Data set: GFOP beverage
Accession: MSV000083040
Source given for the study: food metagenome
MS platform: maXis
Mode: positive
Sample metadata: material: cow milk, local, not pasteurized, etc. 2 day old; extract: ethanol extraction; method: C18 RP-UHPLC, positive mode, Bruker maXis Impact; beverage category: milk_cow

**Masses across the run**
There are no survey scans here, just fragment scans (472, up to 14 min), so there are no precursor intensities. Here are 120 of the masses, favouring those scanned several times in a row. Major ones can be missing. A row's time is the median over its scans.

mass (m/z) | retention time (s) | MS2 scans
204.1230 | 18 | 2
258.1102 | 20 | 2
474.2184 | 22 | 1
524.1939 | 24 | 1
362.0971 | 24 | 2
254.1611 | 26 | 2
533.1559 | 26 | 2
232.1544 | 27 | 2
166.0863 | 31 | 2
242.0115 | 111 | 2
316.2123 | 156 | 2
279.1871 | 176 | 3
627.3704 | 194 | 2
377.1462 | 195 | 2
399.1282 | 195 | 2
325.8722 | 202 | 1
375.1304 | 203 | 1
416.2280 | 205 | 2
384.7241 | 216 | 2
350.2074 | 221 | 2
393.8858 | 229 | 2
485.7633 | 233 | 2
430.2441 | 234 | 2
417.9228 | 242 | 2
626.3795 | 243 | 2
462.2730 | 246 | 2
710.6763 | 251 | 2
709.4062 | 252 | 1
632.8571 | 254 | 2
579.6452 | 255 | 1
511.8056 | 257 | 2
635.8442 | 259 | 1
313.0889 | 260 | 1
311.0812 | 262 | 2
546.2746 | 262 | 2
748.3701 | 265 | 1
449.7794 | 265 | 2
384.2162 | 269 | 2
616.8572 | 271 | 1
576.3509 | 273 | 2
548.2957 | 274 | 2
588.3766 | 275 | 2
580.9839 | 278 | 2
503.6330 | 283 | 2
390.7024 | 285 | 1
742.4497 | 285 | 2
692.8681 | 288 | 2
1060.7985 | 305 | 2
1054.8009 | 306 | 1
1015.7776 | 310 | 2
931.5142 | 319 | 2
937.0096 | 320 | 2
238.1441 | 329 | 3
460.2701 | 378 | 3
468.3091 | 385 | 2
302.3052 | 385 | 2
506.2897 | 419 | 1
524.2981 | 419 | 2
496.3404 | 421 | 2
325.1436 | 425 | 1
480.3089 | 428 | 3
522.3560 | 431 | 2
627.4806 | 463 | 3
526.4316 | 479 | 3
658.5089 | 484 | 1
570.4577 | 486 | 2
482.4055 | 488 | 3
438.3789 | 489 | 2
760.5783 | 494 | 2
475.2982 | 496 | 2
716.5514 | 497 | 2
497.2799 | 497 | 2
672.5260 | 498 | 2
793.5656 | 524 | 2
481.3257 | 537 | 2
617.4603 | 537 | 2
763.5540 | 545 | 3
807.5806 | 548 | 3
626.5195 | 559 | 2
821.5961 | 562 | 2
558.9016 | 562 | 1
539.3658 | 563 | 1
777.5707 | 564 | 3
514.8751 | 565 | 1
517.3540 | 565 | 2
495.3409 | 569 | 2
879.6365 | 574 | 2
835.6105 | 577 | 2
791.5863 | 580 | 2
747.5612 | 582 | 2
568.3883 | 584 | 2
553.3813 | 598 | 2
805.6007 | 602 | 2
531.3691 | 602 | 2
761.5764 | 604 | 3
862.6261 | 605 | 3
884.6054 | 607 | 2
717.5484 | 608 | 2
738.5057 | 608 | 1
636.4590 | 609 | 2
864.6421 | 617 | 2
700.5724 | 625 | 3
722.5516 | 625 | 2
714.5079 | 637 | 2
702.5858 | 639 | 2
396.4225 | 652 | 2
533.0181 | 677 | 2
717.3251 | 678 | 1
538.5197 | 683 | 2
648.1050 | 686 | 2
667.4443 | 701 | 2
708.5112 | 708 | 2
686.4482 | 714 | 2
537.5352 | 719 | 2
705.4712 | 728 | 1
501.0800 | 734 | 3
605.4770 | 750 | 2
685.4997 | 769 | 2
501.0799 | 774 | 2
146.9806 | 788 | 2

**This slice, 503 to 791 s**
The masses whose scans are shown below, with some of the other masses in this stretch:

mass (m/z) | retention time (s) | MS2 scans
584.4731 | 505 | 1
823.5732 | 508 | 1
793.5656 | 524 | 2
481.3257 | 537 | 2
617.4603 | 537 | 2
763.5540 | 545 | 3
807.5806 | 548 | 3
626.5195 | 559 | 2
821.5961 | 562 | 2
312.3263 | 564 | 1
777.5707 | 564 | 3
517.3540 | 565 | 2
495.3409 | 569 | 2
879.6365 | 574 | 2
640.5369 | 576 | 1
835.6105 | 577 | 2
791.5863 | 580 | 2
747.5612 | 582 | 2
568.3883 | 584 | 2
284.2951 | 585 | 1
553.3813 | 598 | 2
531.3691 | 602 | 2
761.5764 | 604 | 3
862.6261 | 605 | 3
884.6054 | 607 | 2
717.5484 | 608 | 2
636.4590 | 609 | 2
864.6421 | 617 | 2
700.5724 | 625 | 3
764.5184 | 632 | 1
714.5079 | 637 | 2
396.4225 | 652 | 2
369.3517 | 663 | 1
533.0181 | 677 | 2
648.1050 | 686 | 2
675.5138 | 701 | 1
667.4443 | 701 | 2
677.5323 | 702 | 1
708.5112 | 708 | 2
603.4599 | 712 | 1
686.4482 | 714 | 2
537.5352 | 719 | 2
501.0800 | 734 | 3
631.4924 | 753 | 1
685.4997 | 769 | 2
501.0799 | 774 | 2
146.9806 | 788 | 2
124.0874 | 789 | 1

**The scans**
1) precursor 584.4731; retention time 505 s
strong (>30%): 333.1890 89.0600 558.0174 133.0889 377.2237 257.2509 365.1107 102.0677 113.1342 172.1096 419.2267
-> Ion formula probably C30H66NO9+.

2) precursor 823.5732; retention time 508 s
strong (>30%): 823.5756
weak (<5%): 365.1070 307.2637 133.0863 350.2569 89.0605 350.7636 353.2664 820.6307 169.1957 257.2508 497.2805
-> Low-mass fragments fit 169.1957 C12H25+, 133.0863 C6H13O3+, 89.0605 C4H9O2+. No confident formula. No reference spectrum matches.

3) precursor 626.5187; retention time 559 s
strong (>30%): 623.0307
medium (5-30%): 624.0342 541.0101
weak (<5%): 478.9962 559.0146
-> Ion formula probably C33H72NO9+. Much of the strong signal is not assigned to this ion.

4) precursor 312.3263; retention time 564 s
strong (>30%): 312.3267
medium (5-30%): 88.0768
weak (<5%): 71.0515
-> The ion is C20H42NO+. A better scan would help confirm this. (p = 0.96).
Peak assignments: 88.0768 C4H10NO+ | 312.3267 C20H42NO+ precursor

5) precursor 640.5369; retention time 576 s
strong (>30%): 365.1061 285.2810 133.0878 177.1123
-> Ion formula probably C34H74NO9+.

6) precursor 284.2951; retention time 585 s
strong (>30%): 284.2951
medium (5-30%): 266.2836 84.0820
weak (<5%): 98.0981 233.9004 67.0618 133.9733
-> The ion is C18H38NO+. A better scan would help confirm this.

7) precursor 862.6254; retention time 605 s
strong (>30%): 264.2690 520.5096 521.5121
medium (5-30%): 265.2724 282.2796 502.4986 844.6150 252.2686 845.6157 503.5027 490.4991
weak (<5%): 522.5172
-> [M+H]+ of Hex2Cer 18:1;O2/16:0, C46H87NO13; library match, given at the level the spectrum supports. Compound class: dihexosylceramide.
Peak assignments: 252.2686 C17H34N+ | 264.2690 C18H34N+ | 282.2796 C18H36NO+ | 490.4991 C33H64NO+ | 502.4986 C34H64NO+ | 520.5096 C34H66NO2+ | 844.6150 C46H86NO12+ loss of H2O

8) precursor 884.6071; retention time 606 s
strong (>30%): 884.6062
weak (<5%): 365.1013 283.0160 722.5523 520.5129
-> Appears at about the same time as scan 7, and together they fit one molecule, C46H87NO13, as [M+H]+ there and [M+Na]+ here. Likely the lipid Hex2Cer 34:1;O2 (C46H87NO13, [M+Na]+). (p = 0.82).
Peak assignments: 722.5523 C40H77NNaO8+ loss of C6H10O5 | 884.6062 C46H87NNaO13+ precursor

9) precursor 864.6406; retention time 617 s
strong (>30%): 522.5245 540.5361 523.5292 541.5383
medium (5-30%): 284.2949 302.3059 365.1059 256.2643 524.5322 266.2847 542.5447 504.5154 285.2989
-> Tentatively the lipid Hex2Cer 34:0;O2 (C46H89NO13, [M+H]+). (p = 0.63).
Peak assignments: 256.2643 C16H34NO+ | 266.2847 C18H36N+ | 284.2949 C18H38NO+ | 302.3059 C18H40NO2+ | 504.5154 C34H66NO+ | 522.5245 C34H68NO2+ | 540.5361 C34H70NO3+

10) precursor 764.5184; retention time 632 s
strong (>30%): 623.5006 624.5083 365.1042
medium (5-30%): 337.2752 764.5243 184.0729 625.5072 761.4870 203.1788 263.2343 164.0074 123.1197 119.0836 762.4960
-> The ion is C43H75NO8P+.

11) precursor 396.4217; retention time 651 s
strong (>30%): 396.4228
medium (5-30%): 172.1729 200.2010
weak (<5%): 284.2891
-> Ion formula probably C26H54NO+. A better scan would help confirm this.

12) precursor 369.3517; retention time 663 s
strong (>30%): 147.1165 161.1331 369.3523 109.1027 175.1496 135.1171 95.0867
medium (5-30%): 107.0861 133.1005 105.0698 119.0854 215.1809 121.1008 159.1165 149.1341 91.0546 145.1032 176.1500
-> Likely formula C27H48O2 ([M+H-2H2O]+, ion C27H45+). (p = 0.83). Class: Steroids and steroid derivatives.
Chance of each structure for C27H48O2 [M+H-2H2O]+: 5-beta-cholestan-3-beta,6-beta-diol, CC(C)CCCC(C)C1CCC2C3CC(O)C4CC(O)CCC4(C)C3CCC12C: 0.13 | CC(C)CCCC(C)C1CCC2C3CCC4CC(O)CC(O)C4(C)C3CCC12C: 0.06 | 5beta-cholestane-3alpha,7alpha-diol, CC(C)CCCC(C)C1CCC2C3C(O)CC4CC(O)CCC4(C)C3CCC12C: 0.05 | 5alpha-Hydroxycholesterol, CC(C)CCCC(C)C1CCC2C3CCC4(O)CC(O)CCC4(C)C3CCC12C: 0.05 | something else: 0.71
Peak assignments: 91.0546 C7H7+ | 105.0698 C8H9+ | 107.0861 C8H11+ | 119.0854 C9H11+ | 121.1008 C9H13+ | 133.1005 C10H13+ | 135.1171 C10H15+ | 147.1165 C11H15+ | 159.1165 C12H15+ | 161.1331 C12H17+ | 369.3523 C27H45+ precursor

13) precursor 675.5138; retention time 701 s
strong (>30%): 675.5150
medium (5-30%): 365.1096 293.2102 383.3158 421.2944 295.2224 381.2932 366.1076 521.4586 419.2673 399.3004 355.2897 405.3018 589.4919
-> Ion formula probably C39H72NaO7+. A better scan would help confirm this.

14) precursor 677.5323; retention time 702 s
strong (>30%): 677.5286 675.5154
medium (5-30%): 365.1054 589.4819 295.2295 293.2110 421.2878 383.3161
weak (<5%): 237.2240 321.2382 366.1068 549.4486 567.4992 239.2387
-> Candidate ion formulas, none certain: C36H73N2O9+ 0.16. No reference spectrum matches.

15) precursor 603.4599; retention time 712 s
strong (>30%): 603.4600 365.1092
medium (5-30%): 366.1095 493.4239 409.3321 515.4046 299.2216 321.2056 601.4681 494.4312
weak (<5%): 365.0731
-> The ion is C35H64NaO6+. A better scan would help confirm this.

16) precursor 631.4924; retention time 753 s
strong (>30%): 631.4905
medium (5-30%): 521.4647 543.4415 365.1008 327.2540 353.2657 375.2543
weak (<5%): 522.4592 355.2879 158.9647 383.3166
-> The ion is C37H68NaO6+. A better scan would help confirm this.

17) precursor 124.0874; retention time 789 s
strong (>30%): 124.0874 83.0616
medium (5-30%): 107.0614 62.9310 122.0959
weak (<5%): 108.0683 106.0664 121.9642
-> The ion is C6H10N3+. A better scan would help confirm this.

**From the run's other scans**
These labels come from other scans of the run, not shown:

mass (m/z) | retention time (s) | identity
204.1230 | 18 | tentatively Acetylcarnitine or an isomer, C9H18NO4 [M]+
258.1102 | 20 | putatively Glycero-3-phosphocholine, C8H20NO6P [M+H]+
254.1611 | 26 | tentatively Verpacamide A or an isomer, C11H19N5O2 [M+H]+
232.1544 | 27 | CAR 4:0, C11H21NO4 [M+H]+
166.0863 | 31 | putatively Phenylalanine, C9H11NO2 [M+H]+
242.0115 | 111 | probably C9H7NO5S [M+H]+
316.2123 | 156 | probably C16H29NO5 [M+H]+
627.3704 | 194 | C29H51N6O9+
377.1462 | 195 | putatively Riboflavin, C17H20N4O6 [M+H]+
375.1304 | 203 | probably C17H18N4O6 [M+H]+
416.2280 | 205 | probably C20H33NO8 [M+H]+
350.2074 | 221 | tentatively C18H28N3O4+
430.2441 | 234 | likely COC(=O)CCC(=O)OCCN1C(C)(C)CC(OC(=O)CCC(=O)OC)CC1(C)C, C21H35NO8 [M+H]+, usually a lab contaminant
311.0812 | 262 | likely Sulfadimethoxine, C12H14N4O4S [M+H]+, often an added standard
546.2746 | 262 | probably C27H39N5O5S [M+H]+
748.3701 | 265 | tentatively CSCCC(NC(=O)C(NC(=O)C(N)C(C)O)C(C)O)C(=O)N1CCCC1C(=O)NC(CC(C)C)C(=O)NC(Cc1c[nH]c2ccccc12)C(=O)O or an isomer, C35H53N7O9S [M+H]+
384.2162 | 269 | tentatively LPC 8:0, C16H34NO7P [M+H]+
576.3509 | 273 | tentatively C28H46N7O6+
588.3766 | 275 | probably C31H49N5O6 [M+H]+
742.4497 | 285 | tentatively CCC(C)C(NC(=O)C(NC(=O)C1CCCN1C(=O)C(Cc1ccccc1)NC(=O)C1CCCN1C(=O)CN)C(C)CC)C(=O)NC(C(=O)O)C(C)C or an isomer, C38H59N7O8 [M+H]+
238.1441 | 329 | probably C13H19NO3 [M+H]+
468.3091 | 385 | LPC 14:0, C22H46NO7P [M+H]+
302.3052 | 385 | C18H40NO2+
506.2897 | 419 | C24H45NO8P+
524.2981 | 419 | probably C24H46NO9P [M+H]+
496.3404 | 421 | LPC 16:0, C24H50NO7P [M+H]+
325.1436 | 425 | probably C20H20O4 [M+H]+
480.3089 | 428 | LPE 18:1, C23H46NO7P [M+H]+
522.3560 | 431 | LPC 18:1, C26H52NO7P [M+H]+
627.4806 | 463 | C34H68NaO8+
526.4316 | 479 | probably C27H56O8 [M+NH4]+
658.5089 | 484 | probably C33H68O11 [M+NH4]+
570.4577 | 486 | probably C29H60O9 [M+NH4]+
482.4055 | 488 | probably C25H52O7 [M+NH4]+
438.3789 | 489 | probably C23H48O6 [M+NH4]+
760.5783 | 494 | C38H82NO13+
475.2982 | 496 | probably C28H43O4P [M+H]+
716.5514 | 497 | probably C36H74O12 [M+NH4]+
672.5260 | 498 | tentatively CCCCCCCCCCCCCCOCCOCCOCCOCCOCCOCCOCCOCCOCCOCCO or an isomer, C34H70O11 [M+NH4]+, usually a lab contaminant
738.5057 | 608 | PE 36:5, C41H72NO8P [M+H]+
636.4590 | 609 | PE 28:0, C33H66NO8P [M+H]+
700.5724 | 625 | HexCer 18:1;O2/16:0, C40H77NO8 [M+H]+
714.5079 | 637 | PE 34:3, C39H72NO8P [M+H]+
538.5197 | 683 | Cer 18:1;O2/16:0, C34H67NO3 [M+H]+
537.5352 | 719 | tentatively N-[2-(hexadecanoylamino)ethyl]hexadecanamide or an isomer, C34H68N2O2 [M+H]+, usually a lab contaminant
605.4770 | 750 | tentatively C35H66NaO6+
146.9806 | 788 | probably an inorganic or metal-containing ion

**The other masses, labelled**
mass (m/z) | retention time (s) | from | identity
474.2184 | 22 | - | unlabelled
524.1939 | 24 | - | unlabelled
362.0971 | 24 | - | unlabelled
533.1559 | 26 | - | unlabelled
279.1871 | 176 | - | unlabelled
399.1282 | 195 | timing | probably [M+Na]+ of the molecule that gives 377.1462 (putatively Riboflavin)
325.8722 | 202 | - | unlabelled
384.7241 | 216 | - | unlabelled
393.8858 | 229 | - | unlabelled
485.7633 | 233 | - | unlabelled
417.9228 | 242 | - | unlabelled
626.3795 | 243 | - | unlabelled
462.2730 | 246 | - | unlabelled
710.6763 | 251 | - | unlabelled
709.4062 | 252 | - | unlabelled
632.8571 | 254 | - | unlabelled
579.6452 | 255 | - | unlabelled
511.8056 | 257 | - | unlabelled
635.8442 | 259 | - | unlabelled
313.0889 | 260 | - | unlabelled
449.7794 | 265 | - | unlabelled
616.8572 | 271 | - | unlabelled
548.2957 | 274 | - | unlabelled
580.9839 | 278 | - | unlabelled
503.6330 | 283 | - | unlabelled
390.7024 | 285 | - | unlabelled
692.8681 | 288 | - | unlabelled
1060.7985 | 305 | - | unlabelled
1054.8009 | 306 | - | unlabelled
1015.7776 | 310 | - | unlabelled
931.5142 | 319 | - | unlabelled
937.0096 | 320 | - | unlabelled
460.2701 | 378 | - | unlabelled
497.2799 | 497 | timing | probably [M+Na]+ of the molecule that gives 475.2982 (C28H43O4P)
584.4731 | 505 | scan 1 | tentatively C30H66NO9+
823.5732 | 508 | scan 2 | unlabelled
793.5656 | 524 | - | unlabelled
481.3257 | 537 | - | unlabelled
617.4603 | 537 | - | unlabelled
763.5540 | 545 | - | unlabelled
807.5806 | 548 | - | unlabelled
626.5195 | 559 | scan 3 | tentatively C33H72NO9+ (the spectrum may be mixed)
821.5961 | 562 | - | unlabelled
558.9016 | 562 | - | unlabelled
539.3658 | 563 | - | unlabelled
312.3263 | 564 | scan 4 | probably C20H42NO+
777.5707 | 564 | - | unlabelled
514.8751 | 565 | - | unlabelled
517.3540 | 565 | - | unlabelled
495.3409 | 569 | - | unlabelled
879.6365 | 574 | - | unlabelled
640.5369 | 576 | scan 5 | tentatively C34H74NO9+
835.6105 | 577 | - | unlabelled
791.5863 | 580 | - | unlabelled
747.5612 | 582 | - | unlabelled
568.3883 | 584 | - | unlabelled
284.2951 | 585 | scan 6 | probably C18H38NO+
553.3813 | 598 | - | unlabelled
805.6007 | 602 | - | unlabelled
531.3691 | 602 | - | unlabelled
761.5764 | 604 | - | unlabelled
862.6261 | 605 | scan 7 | putatively Hex2Cer 18:1;O2/16:0, C46H87NO13 [M+H]+
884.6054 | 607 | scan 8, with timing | probably [M+Na]+ of the molecule that gives 862.6261 (putatively Hex2Cer 18:1;O2/16:0)
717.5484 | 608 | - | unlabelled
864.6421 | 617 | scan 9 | tentatively Hex2Cer 34:0;O2, C46H89NO13 [M+H]+
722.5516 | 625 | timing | probably [M+Na]+ of the molecule that gives 700.5724 (HexCer 18:1;O2/16:0)
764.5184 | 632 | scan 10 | probably C43H75NO8P+
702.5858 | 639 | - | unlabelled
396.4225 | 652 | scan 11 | tentatively C26H54NO+
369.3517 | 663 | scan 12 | probably C27H48O2 [M+H-2H2O]+
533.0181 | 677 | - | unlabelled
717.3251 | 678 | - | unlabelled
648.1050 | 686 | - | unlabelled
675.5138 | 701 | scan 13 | tentatively C39H72NaO7+
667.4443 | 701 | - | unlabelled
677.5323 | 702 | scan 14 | unlabelled
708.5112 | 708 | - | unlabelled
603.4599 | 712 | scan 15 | probably C35H64NaO6+
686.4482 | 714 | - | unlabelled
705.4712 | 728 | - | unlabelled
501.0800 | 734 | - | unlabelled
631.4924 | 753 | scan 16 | probably C37H68NaO6+
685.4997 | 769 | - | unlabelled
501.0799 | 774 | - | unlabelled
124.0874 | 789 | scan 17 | probably C6H10N3+

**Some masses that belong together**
- At 195 s, 2 masses probably come from one molecule, putatively Riboflavin (C17H20N4O6): 377.1462 [M+H]+ and 399.1282 [M+Na]+.
- At 496 s, 2 masses probably come from one molecule, C28H43O4P: 475.2982 [M+H]+ and 497.2799 [M+Na]+.
- At 605 s, 2 masses probably come from one molecule, putatively Hex2Cer 18:1;O2/16:0 (C46H87NO13): 862.6261 [M+H]+ and 884.6054 [M+Na]+.
- At 625 s, 2 masses probably come from one molecule, HexCer 18:1;O2/16:0 (C40H77NO8): 700.5724 [M+H]+ and 722.5516 [M+Na]+.